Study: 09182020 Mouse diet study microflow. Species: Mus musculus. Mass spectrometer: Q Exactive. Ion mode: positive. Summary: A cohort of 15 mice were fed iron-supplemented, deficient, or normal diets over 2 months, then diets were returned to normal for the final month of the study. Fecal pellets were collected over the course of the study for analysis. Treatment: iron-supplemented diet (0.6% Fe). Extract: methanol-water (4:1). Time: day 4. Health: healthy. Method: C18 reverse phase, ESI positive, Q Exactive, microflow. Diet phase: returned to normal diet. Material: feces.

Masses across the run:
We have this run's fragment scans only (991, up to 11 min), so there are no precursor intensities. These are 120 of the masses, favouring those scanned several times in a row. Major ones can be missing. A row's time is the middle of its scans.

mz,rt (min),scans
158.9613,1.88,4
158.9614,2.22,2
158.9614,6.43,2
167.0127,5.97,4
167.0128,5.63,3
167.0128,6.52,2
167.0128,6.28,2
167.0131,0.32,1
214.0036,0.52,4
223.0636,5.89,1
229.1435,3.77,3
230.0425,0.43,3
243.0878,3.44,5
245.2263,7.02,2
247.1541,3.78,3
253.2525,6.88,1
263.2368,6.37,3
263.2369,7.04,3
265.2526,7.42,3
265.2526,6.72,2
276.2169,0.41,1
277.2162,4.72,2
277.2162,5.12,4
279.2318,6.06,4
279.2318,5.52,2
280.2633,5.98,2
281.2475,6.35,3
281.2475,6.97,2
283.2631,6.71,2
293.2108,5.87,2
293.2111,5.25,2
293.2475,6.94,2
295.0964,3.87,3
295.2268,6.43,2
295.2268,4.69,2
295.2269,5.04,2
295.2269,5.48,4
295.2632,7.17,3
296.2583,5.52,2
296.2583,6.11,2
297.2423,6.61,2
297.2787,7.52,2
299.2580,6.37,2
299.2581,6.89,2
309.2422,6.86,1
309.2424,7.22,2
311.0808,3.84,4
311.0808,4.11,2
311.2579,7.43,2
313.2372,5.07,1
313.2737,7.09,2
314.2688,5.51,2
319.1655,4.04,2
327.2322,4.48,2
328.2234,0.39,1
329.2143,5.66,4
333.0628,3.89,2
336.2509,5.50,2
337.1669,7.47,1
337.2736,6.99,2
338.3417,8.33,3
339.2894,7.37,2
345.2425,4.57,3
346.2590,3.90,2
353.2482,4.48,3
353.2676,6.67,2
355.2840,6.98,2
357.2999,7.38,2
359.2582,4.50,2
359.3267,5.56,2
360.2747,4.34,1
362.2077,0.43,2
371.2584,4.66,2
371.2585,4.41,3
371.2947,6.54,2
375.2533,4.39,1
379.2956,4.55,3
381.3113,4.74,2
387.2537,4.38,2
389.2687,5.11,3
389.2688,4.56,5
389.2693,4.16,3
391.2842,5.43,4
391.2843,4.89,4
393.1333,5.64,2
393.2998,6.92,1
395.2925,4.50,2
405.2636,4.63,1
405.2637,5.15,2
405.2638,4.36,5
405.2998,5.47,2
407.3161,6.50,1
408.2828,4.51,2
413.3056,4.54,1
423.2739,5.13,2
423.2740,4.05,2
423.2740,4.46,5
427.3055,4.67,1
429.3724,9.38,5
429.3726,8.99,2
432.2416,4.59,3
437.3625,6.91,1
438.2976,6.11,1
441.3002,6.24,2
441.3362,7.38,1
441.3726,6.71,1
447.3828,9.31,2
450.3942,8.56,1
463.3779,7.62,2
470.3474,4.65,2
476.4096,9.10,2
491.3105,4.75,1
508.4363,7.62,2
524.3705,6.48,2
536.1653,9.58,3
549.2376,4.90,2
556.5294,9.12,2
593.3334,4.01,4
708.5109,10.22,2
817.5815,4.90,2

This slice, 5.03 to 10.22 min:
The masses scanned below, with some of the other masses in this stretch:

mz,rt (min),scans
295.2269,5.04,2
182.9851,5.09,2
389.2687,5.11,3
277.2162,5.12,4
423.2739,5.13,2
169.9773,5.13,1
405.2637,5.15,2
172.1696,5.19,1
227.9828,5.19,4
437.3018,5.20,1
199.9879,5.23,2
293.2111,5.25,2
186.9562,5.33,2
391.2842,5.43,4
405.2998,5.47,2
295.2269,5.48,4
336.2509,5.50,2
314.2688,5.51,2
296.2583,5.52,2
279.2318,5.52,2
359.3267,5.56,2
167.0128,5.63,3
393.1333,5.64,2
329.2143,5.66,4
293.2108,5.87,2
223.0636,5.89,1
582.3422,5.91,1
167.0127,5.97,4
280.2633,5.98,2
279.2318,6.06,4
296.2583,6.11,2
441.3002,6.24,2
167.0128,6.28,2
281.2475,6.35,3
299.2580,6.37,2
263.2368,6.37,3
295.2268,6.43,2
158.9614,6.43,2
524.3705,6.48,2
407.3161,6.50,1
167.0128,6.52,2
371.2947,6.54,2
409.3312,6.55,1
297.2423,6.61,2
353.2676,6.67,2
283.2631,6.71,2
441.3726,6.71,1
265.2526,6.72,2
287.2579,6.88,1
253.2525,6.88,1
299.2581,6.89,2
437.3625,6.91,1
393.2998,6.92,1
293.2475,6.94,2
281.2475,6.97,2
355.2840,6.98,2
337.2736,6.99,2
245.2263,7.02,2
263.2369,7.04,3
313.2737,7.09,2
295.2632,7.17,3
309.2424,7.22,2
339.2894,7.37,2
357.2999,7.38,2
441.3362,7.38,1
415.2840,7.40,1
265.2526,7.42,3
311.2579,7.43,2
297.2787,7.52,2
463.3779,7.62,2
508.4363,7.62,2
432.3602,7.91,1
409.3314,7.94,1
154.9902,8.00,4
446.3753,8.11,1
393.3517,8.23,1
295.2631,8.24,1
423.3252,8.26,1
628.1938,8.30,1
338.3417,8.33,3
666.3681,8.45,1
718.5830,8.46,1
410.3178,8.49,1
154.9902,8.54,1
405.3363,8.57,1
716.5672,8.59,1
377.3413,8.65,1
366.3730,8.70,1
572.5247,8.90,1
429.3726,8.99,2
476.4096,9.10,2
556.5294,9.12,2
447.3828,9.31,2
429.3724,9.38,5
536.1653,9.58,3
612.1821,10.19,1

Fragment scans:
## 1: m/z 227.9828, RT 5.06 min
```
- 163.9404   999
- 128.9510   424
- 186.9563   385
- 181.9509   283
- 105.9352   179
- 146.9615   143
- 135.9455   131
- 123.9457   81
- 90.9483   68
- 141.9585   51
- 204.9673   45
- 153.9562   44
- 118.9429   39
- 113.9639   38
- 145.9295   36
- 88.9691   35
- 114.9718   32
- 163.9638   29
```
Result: Reads as inorganic or metal-containing ion. Confidence 0.80.

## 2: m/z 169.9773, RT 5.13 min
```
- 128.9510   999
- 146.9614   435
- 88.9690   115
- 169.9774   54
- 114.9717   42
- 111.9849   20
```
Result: Reads as inorganic or metal-containing ion. Confidence 0.80.

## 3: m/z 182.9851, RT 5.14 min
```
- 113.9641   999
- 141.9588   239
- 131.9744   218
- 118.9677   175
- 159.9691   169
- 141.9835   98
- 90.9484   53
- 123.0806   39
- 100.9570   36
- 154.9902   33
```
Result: Reads as inorganic or metal-containing ion. Confidence 0.80.

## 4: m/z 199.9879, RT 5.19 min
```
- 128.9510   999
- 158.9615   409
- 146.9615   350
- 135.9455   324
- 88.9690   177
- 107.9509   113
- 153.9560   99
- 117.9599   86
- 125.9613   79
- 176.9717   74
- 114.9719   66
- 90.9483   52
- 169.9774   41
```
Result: Reads as inorganic or metal-containing ion. Confidence 0.80.

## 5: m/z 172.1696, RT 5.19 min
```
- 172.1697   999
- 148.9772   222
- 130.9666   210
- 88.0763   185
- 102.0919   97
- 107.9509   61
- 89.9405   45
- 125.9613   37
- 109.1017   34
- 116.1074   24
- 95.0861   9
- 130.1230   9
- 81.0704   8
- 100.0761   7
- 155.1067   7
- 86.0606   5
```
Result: C10H22NO+; most likely C10H21NO as [M+H]+. No structure assigned.

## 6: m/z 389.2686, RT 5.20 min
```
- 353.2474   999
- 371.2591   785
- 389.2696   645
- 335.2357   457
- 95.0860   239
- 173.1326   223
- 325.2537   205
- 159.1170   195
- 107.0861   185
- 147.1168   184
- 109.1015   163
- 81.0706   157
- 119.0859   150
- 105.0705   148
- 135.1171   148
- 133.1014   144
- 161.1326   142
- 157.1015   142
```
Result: Composition C24H37O4+; not identified further. Confidence 0.97. Class: Steroids and steroid derivatives. A better scan would help confirm this.
Peaks:
- 81.0706 C6H9+
- 95.0860 C7H11+
- 105.0705 C8H9+
- 107.0861 C8H11+
- 109.1015 C8H13+
- 119.0859 C9H11+
- 133.1014 C10H13+
- 147.1168 C11H15+
- 157.1015 C12H13+
- 159.1170 C12H15+
- 161.1326 C12H17+
- 173.1326 C13H17+
- 325.2537 C23H33O+ (CH2O2 + H2O lost)
- 353.2474 C24H33O2+ (2 H2O lost)
- 371.2591 C24H35O3+ (H2O lost)
- 389.2696 C24H37O4+ precursor
Chance of each structure:
- 0.13 CC(CCC(=O)O)C1CCC2C3CCC4CCC(=O)C(=O)C4(C)C3CCC12C as [M+H]+
- 0.06 CC(CCC(=O)O)C1CCC2C3CCC4CC(=O)C(=O)CC4(C)C3CCC12C as [M+H]+
- 0.04 3beta-Hydroxy-7-oxochol-5-en-24-oic Acid, CC(CCC(=O)O)C1CCC2C3C(=O)C=C4CC(O)CCC4(C)C3CCC12C as [M+H]+
- 0.04 CC(CCC(=O)O)C1CCC2C3C(=O)C(O)C4CC(O)CCC4(C)C3CCC12C as [M+H-H2O]+
- 0.03 9(11),(5beta)-Cholenic acid-3alpha-ol-12-one, CC(CCC(=O)O)C1CCC2C3CCC4CC(O)CCC4(C)C3=CC(=O)C12C as [M+H]+
- 0.70 other

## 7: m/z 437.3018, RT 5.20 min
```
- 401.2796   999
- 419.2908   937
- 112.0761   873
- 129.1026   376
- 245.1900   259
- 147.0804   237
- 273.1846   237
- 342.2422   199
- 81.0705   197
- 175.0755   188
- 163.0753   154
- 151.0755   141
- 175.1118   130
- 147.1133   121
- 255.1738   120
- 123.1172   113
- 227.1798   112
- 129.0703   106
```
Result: Tentative composition C24H41N2O5+. Confidence 0.69.
Peaks:
- 81.0705 C6H9+
- 112.0761 C6H10NO+
- 123.1172 C9H15+
- 129.0703 C10H9+
- 129.1026 C6H13N2O+
- 147.0804 C10H11O+
- 147.1133 C6H15N2O2+
- 151.0755 C9H11O2+
- 163.0753 C10H11O2+
- 175.0755 C11H11O2+
- 175.1118 C12H15O+
- 227.1798 C17H23+
- 245.1900 C17H25O+
- 273.1846 C18H25O2+
- 401.2796 C24H37N2O3+ (2 H2O lost)
- 419.2908 C24H39N2O4+ (H2O lost)

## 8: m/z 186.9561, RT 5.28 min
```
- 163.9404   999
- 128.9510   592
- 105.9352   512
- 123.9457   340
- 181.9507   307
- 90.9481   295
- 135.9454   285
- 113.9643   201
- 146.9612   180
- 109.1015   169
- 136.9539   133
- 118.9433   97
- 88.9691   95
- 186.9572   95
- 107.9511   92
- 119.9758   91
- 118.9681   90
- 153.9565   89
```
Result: Reads as inorganic or metal-containing ion. Confidence 0.80.

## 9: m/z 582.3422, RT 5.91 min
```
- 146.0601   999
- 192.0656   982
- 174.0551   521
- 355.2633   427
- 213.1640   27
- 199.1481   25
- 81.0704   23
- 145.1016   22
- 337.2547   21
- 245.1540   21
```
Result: C34H48NO7+; most likely C34H47NO7 as [M+H]+. No structure assigned. Confidence 0.97. Class: Steroids and steroid derivatives.
Peaks:
- 146.0601 C9H8NO+
- 174.0551 C10H8NO2+
- 192.0656 C10H10NO3+
- 355.2633 C24H35O2+
Chance of each structure for C34H47NO7 [M+H]+:
- 0.17 CC(CCC(=O)O)C1CCC2C3C(O)CC4CC(OC(=O)CC5C(=O)Nc6ccccc65)CCC4(C)C3CC(O)C12C (in silico)
- 0.83 other

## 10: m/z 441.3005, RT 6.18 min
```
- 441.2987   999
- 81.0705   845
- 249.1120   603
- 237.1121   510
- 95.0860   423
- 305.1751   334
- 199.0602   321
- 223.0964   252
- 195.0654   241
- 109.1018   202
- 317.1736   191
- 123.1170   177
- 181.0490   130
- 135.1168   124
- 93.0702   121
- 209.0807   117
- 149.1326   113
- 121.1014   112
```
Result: C28H41O4+; most likely C28H40O4 as [M+H]+. No structure assigned. Confidence 0.86.
Peaks:
- 81.0705 C6H9+
- 93.0702 C7H9+
- 95.0860 C7H11+
- 109.1018 C8H13+
- 123.1170 C9H15+
- 149.1326 C11H17+
- 181.0490 C9H9O4+
- 195.0654 C10H11O4+
- 209.0807 C11H13O4+
- 223.0964 C12H15O4+
- 237.1121 C13H17O4+
- 249.1120 C14H17O4+
- 305.1751 C18H25O4+
- 441.2987 C28H41O4+ precursor
Chance of each structure for C28H40O4 [M+H]+:
- 0.05 CC(C)=CCCC(C)=CCC1(CC=C(C)C)C(=O)C(CC=C(C)C)=C(O)C(C(=O)O)=C1C
- 0.04 CC(=O)C1=C(O)C2(CC=C(C)C)CC(CC=C(C)C)C(C)(C)C(CC=C(C)C)(C1=O)C2=O
- 0.04 CC(C)=CCC(=O)C1=C(O)C2(C)CC(CC=C(C)C)C(C)(C)C(CC=C(C)C)(C1=O)C2=O
- 0.03 CC(=O)c1c(O)cc(OCC=C(C)CCC=C(C)C)c(CC=C(C)CCC=C(C)C)c1O
- 0.84 other

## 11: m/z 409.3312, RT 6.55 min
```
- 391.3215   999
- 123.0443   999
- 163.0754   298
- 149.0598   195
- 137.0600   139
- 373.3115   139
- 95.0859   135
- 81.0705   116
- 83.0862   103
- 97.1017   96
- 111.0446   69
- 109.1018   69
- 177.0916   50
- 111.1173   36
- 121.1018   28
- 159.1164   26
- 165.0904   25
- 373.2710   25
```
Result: C25H45O4+; most likely C25H44O4 as [M+H]+. No structure assigned. Confidence 0.98. Class: Fatty Acyls.
Peaks:
- 81.0705 C6H9+
- 83.0862 C6H11+
- 95.0859 C7H11+
- 97.1017 C7H13+
- 109.1018 C8H13+
- 111.0446 C6H7O2+
- 123.0443 C7H7O2+
- 137.0600 C8H9O2+
- 149.0598 C9H9O2+
- 163.0754 C10H11O2+
- 177.0916 C11H13O2+
- 373.3115 C25H41O2+ (2 H2O lost)
- 391.3215 C25H43O3+ (H2O lost)

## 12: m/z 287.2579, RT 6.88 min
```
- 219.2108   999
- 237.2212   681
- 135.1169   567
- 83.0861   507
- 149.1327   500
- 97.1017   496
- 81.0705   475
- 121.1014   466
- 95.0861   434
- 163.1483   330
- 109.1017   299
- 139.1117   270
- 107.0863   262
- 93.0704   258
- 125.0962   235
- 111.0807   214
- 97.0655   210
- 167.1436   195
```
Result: C17H35O3+; most likely C17H34O3 as [M+H]+. No structure assigned. Confidence 0.99.
Peaks:
- 81.0705 C6H9+
- 83.0861 C6H11+
- 93.0704 C7H9+
- 95.0861 C7H11+
- 97.0655 C6H9O+
- 97.1017 C7H13+
- 107.0863 C8H11+
- 109.1017 C8H13+
- 111.0807 C7H11O+
- 125.0962 C8H13O+
- 139.1117 C9H15O+
- 149.1327 C11H17+
- 219.2108 C16H27+
- 237.2212 C16H29O+

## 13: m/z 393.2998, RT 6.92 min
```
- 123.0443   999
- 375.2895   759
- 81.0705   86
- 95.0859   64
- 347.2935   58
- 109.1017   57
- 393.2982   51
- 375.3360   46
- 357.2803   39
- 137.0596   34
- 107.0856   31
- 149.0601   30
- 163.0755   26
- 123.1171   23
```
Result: C24H41O4+; most likely C24H40O4 as [M+H]+. No structure assigned. Confidence 0.94.
Peaks:
- 81.0705 C6H9+
- 95.0859 C7H11+
- 109.1017 C8H13+
- 123.0443 C7H7O2+
- 375.2895 C24H39O3+ (H2O lost)
- 393.2982 C24H41O4+ precursor
Chance of each structure for C24H40O4 [M+H]+:
- 0.07 O=C(O)CCCCCCCCCCCCCCCCCc1cc(O)cc(O)c1 (in silico)
- 0.06 Dihydromerulinic acid A, CCCCCCCCCCCCCCCCCc1cc(O)cc(O)c1C(=O)O
- 0.03 18-(2,6-dihydroxyphenyl)octadecanoic acid, O=C(O)CCCCCCCCCCCCCCCCCc1c(O)cccc1O
- 0.84 other

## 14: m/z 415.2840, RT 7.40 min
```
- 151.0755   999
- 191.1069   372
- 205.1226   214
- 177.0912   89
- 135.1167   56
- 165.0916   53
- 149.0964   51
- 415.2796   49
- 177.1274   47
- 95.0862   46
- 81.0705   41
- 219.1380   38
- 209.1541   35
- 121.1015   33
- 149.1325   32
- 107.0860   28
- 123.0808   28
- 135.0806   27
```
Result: Composition C26H39O4+; not identified further. Confidence 1.00. Class: Prenol lipids.
Peaks:
- 81.0705 C6H9+
- 95.0862 C7H11+
- 149.0964 C10H13O+
- 151.0755 C9H11O2+
- 165.0916 C10H13O2+
- 177.0912 C11H13O2+
- 177.1274 C12H17O+
- 191.1069 C12H15O2+
- 205.1226 C13H17O2+

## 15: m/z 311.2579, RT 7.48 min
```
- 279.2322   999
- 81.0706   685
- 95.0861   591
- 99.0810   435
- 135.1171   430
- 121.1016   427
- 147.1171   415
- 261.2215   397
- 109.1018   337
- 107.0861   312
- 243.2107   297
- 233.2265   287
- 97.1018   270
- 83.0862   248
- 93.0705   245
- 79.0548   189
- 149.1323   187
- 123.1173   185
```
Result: Composition C19H35O3+; not identified further. Confidence 1.00. Class: Fatty Acyls.
Peaks:
- 79.0548 C6H7+
- 81.0706 C6H9+
- 83.0862 C6H11+
- 93.0705 C7H9+
- 95.0861 C7H11+
- 97.1018 C7H13+
- 99.0810 C6H11O+
- 107.0861 C8H11+
- 109.1018 C8H13+
- 123.1173 C9H15+
- 147.1171 C11H15+
- 149.1323 C11H17+
- 233.2265 C17H29+ (C2H6O3 lost)
- 243.2107 C18H27+
- 261.2215 C18H29O+
- 279.2322 C18H31O2+ (CH4O lost)

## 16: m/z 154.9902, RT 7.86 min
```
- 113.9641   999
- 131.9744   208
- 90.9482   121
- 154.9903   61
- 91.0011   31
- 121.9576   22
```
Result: Likely iron adduct ion: FeC4H7N2O+. Confidence 0.86.

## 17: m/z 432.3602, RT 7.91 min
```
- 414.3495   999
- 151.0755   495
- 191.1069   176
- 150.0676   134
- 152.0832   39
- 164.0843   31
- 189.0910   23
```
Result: Formula candidates: C24H51NO3P+ 0.22. Losses from the precursor: H2O to 414.3495.

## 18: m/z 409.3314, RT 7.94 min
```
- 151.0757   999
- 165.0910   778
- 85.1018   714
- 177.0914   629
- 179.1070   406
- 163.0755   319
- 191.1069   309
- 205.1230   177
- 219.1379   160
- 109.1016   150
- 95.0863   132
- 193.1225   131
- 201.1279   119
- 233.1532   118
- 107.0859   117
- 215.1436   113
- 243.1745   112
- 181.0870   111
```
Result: Formula candidates: C25H45O4+ 0.89. Under C25H45O4+: assigned product ions: 219.1379 C14H19O2+, 215.1436 C15H19O+, 205.1230 C13H17O2+, 201.1279 C14H17O+, 193.1225 C12H17O2+, 191.1069 C12H15O2+, 181.0870 C10H13O3+, 179.1070 C11H15O2+, 177.0914 C11H13O2+, 165.0910 C10H13O2+, 163.0755 C10H11O2+, 151.0757 C9H11O2+, 109.1016 C8H13+, 107.0859 C8H11+, 95.0863 C7H11+, 85.1018 C6H13+.

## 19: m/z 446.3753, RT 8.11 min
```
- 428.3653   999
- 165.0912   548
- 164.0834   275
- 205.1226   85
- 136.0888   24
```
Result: Formula candidates: C25H53NO3P+ 0.27; C27H48N3O2+ 0.17. Losses from the precursor: H2O to 428.3653.

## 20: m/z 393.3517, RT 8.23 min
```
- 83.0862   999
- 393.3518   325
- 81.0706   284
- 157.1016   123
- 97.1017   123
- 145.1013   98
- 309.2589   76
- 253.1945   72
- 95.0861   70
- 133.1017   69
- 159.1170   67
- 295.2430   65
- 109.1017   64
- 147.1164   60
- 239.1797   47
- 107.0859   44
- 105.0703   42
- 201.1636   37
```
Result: Tentative composition C29H45+. Confidence 0.83.
Peaks:
- 81.0706 C6H9+
- 83.0862 C6H11+
- 95.0861 C7H11+
- 97.1017 C7H13+
- 105.0703 C8H9+
- 107.0859 C8H11+
- 109.1017 C8H13+
- 133.1017 C10H13+
- 145.1013 C11H13+
- 147.1164 C11H15+
- 157.1016 C12H13+
- 159.1170 C12H15+
- 239.1797 C18H23+
- 295.2430 C22H31+ (C7H14 lost)
- 309.2589 C23H33+ (C6H12 lost)
- 393.3518 C29H45+ precursor
Chance of each structure:
- 0.08 7alpha-Hydroxystigmasterol, CCC(C=CC(C)C1CCC2C3C(O)C=C4CC(O)CCC4(C)C3CCC12C)C(C)C as [M+H-2H2O]+
- 0.05 CCC(C=CC(C)C1CCC2C3C=CC4=CC=CCC4(C)C3CCC12C)C(C)C as [M+H]+
- 0.05 CCC(C=CC(C)C1CCC2C3CC=C4CC(O)CC(O)C4(C)C3CCC12C)C(C)C as [M+H-2H2O]+
- 0.82 other

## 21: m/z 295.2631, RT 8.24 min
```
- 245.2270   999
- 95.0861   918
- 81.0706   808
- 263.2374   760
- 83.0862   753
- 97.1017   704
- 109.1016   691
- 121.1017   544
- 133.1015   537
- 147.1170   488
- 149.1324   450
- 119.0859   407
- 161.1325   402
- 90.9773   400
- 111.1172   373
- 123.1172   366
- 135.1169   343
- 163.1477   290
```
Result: A weak lead: FA 18:1;O methyl ester, C19H36O3, [M+H-H2O]+. Confidence 0.64.
Peaks:
- 81.0706 C6H9+
- 83.0862 C6H11+
- 95.0861 C7H11+
- 97.1017 C7H13+
- 109.1016 C8H13+
- 111.1172 C8H15+
- 119.0859 C9H11+
- 123.1172 C9H15+
- 133.1015 C10H13+
- 147.1170 C11H15+
- 149.1324 C11H17+
- 161.1325 C12H17+
- 163.1477 C12H19+
- 245.2270 C18H29+
- 263.2374 C18H31O+ (CH4O lost)

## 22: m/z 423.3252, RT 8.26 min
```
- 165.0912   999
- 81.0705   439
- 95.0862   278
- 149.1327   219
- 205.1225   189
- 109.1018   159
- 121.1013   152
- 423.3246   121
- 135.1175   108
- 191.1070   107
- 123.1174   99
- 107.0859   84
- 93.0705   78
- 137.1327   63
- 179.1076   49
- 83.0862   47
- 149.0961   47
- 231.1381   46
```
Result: Composition C29H43O2+; not identified further. Confidence 1.00. Class: Prenol lipids.
Peaks:
- 81.0705 C6H9+
- 83.0862 C6H11+
- 93.0705 C7H9+
- 95.0862 C7H11+
- 107.0859 C8H11+
- 109.1018 C8H13+
- 123.1174 C9H15+
- 137.1327 C10H17+
- 149.0961 C10H13O+
- 149.1327 C11H17+
- 165.0912 C10H13O2+
- 179.1076 C11H15O2+
- 191.1070 C12H15O2+
- 205.1225 C13H17O2+
- 231.1381 C15H19O2+
- 423.3246 C29H43O2+ precursor

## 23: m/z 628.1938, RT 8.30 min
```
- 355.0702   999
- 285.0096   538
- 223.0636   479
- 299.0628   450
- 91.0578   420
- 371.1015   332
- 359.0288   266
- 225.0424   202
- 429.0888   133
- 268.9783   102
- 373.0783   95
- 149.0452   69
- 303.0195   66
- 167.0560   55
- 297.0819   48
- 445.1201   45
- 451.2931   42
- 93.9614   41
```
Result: Reads as siloxane background ion. Confidence 0.95.

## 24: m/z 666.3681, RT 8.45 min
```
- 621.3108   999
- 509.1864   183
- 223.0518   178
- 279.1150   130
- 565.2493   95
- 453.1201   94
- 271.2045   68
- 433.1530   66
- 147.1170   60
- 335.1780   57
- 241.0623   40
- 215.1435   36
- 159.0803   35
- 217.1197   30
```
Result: Losses from the precursor: C2H7N to 621.3108. Low-mass fragments fit 147.1170 C11H15+.

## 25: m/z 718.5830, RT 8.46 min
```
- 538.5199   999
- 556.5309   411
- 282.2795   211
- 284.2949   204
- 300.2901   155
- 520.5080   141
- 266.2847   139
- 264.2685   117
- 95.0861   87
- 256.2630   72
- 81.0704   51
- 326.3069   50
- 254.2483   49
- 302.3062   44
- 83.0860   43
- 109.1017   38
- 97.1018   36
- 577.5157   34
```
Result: A weak lead: HexCer 34:0;O3, C40H79NO9, [M+H]+. Confidence 0.58.
Peaks:
- 81.0704 C6H9+
- 83.0860 C6H11+
- 95.0861 C7H11+
- 254.2483 C16H32NO+
- 264.2685 C18H34N+
- 266.2847 C18H36N+
- 282.2795 C18H36NO+
- 284.2949 C18H38NO+
- 300.2901 C18H38NO2+
- 302.3062 C18H40NO2+
- 326.3069 C20H40NO2+
- 538.5199 C34H68NO3+
- 556.5309 C34H70NO4+

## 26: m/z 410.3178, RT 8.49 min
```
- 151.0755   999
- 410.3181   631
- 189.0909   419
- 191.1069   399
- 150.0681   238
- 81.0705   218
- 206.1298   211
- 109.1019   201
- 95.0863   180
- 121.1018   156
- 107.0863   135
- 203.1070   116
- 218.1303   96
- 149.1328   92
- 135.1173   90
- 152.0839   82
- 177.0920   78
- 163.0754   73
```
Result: Low-mass fragments fit 149.1328 C11H17+, 109.1019 C8H13+, 81.0705 C6H9+.

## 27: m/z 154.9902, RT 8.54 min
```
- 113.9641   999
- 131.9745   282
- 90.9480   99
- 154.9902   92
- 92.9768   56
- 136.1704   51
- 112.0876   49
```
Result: Likely iron adduct ion: FeC4H7N2O+. Confidence 0.86.

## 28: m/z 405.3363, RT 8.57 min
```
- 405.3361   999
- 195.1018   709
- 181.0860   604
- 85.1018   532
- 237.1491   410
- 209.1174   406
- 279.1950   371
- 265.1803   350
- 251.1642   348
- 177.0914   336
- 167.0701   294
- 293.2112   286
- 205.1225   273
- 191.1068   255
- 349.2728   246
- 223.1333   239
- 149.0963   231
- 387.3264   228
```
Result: Tentative composition C26H45O3+. Confidence 0.65.
Peaks:
- 85.1018 C6H13+
- 149.0963 C10H13O+
- 167.0701 C9H11O3+
- 177.0914 C11H13O2+
- 181.0860 C10H13O3+
- 191.1068 C12H15O2+
- 195.1018 C11H15O3+
- 205.1225 C13H17O2+
- 209.1174 C12H17O3+
- 223.1333 C13H19O3+
- 237.1491 C14H21O3+
- 251.1642 C15H23O3+
- 265.1803 C16H25O3+
- 293.2112 C18H29O3+
- 387.3264 C26H43O2+ (H2O lost)
- 405.3361 C26H45O3+ precursor

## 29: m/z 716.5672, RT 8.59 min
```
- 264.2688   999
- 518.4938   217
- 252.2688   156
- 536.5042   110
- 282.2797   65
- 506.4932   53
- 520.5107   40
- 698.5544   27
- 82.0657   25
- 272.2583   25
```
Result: Probably HexCer 34:1;O3, C40H77NO9, as [M+H]+. Confidence 0.72.
Peaks:
- 252.2688 C17H34N+
- 264.2688 C18H34N+
- 282.2797 C18H36NO+
- 506.4932 C33H64NO2+
- 518.4938 C34H64NO2+
- 536.5042 C34H66NO3+

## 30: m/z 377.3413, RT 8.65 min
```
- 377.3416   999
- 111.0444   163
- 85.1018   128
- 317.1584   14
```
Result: C25H45O2+; most likely C25H44O2 as [M+H]+. No structure assigned. Confidence 0.90.
Peaks:
- 85.1018 C6H13+
- 111.0444 C6H7O2+
- 377.3416 C25H45O2+ precursor
Chance of each structure for C25H44O2 [M+H]+:
- 0.33 4-nonadecoxyphenol, CCCCCCCCCCCCCCCCCCCOc1ccc(O)cc1
- 0.13 5-Nonadecylresorcinol, CCCCCCCCCCCCCCCCCCCc1cc(O)cc(O)c1
- 0.08 3-nonadecoxyphenol, CCCCCCCCCCCCCCCCCCCOc1cccc(O)c1
- 0.04 3-(5-pentyltetradecoxy)phenol, CCCCCCCCCC(CCCCC)CCCCOc1cccc(O)c1
- 0.03 1-decoxy-4-nonoxybenzene, CCCCCCCCCCOc1ccc(OCCCCCCCCC)cc1
- 0.39 other

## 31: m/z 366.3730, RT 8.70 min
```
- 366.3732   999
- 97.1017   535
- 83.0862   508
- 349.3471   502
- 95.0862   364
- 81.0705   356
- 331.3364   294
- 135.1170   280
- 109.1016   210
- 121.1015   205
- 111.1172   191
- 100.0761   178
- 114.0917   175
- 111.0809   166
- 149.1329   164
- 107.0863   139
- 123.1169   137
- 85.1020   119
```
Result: C24H48NO+; most likely C24H47NO as [M+H]+. No structure assigned. Confidence 0.92. Class: Fatty Acyls.
Peaks:
- 81.0705 C6H9+
- 83.0862 C6H11+
- 85.1020 C6H13+
- 95.0862 C7H11+
- 97.1017 C7H13+
- 100.0761 C5H10NO+
- 107.0863 C8H11+
- 109.1016 C8H13+
- 111.0809 C7H11O+
- 111.1172 C8H15+
- 114.0917 C6H12NO+
- 123.1169 C9H15+
- 149.1329 C11H17+
- 331.3364 C24H43+ (H2O + NH3 lost)
- 349.3471 C24H45O+ (NH3 lost)
- 366.3732 C24H48NO+ precursor

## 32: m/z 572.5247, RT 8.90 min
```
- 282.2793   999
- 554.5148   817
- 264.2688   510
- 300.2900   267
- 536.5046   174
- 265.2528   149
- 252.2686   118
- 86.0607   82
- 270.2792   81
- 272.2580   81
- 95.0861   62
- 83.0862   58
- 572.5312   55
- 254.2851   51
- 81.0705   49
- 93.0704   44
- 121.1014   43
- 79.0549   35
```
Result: A weak lead: Cer 34:0;O4, C34H69NO5, [M+H]+. Confidence 0.57.
Peaks:
- 81.0705 C6H9+
- 83.0862 C6H11+
- 86.0607 C4H8NO+
- 93.0704 C7H9+
- 95.0861 C7H11+
- 252.2686 C17H34N+
- 254.2851 C17H36N+
- 264.2688 C18H34N+
- 265.2528 C18H33O+
- 270.2792 C17H36NO+
- 282.2793 C18H36NO+
- 300.2900 C18H38NO2+
- 536.5046 C34H66NO3+ (2 H2O lost)
- 554.5148 C34H68NO4+ (H2O lost)
- 572.5312 C34H70NO5+ precursor

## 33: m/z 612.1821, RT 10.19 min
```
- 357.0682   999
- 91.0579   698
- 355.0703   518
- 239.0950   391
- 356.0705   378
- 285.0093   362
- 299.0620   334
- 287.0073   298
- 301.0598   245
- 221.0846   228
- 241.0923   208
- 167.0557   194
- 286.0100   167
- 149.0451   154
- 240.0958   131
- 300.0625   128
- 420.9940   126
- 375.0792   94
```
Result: Low-mass fragments fit 149.0451 C5H9O5+.

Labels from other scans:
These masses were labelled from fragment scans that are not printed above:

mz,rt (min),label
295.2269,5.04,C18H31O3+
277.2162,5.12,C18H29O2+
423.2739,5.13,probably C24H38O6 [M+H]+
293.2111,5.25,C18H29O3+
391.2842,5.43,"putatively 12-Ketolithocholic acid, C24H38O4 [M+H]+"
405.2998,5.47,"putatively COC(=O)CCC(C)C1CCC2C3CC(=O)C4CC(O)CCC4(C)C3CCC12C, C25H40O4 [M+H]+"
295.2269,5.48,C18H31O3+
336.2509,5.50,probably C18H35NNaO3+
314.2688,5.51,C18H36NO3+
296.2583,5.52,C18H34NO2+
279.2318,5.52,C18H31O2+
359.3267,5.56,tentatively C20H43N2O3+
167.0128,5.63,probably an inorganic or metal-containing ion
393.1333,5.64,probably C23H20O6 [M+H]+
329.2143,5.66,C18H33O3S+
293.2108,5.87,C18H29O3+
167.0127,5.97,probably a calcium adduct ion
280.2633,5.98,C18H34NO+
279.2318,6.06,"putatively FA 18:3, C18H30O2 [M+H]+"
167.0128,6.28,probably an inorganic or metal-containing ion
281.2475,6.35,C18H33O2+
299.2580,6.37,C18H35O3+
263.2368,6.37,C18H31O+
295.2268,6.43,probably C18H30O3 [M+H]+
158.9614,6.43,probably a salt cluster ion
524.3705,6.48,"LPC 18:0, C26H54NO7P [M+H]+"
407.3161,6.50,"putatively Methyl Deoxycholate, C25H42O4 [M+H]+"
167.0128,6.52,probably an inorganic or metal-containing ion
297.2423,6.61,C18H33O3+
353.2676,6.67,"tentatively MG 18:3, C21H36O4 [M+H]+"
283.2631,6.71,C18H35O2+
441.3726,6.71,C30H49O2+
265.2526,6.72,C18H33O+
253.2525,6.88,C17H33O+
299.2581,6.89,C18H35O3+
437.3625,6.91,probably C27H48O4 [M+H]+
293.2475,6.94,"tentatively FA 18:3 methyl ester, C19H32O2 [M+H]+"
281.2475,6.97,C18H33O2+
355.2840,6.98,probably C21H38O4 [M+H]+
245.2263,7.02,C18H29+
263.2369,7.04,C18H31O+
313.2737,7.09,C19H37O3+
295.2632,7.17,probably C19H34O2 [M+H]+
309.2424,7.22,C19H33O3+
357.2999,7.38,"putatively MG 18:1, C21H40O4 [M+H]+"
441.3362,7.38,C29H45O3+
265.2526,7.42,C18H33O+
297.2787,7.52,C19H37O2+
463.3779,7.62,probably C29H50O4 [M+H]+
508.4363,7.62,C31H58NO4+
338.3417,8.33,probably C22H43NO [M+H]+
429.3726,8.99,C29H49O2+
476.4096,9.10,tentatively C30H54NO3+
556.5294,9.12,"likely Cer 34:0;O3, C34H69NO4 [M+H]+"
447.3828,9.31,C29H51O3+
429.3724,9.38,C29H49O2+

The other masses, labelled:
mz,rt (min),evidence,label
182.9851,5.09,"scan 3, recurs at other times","probably an inorganic or metal-containing ion (perhaps background, or a peak's tail)"
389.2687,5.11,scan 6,probably C24H37O4+
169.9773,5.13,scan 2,probably an inorganic or metal-containing ion
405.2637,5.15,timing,probably [M+H-H2O]+ of the molecule that gives 423.2739 (C24H38O6)
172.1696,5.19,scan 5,probably C10H21NO [M+H]+
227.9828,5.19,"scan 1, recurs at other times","probably an inorganic or metal-containing ion (perhaps background, or a peak's tail)"
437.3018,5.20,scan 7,tentatively C24H41N2O5+
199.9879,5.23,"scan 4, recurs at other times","probably an inorganic or metal-containing ion (perhaps background, or a peak's tail)"
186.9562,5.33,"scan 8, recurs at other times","probably an inorganic or metal-containing ion (perhaps background, or a peak's tail)"
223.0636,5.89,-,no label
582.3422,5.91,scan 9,probably C34H47NO7 [M+H]+
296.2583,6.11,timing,probably [M+NH4]+ of the molecule that gives 279.2318 (putatively FA 18:3)
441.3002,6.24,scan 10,probably C28H40O4 [M+H]+
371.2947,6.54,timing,probably [M+H-2H2O]+ of the molecule that gives 407.3161 (putatively Methyl Deoxycholate)
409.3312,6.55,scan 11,probably C25H44O4 [M+H]+
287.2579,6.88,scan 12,probably C17H34O3 [M+H]+
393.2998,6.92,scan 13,probably C24H40O4 [M+H]+
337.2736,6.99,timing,probably [M+H-H2O]+ of the molecule that gives 355.2840 (C21H38O4)
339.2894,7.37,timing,probably [M+H-H2O]+ of the molecule that gives 357.2999 (putatively MG 18:1)
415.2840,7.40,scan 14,C26H39O4+
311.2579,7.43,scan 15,C19H35O3+
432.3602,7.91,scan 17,no label
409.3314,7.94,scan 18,no label
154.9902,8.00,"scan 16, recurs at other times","probably an iron adduct ion (perhaps background, or a peak's tail)"
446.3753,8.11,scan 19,no label
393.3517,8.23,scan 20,tentatively C29H45+
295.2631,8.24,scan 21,"tentatively FA 18:1;O methyl ester, C19H36O3 [M+H-H2O]+"
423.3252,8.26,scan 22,C29H43O2+
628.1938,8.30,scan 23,probably a siloxane background ion
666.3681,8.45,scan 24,no label
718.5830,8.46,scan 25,"tentatively HexCer 34:0;O3, C40H79NO9 [M+H]+"
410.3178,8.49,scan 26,no label
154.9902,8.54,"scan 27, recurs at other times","probably an iron adduct ion (perhaps background, or a peak's tail)"
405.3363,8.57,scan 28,tentatively C26H45O3+
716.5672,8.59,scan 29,"likely HexCer 34:1;O3, C40H77NO9 [M+H]+"
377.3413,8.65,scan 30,probably C25H44O2 [M+H]+
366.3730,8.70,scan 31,probably C24H47NO [M+H]+
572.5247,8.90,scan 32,"tentatively Cer 34:0;O4, C34H69NO5 [M+H]+"
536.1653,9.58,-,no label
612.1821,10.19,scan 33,no label

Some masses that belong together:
- At 5.13 min, 2 masses probably come from one molecule, C24H38O6: 423.2739 [M+H]+ and 405.2637 [M+H-H2O]+.
- At 6.06 min, 2 masses probably come from one molecule, putatively FA 18:3 (C18H30O2): 279.2318 [M+H]+ and 296.2583 [M+NH4]+.
- At 6.50 min, 2 masses probably come from one molecule, putatively Methyl Deoxycholate (C25H42O4): 407.3161 [M+H]+ and 371.2947 [M+H-2H2O]+.
- At 6.98 min, 2 masses probably come from one molecule, C21H38O4: 355.2840 [M+H]+ and 337.2736 [M+H-H2O]+.
- At 7.38 min, 2 masses probably come from one molecule, putatively MG 18:1 (C21H40O4): 357.2999 [M+H]+ and 339.2894 [M+H-H2O]+.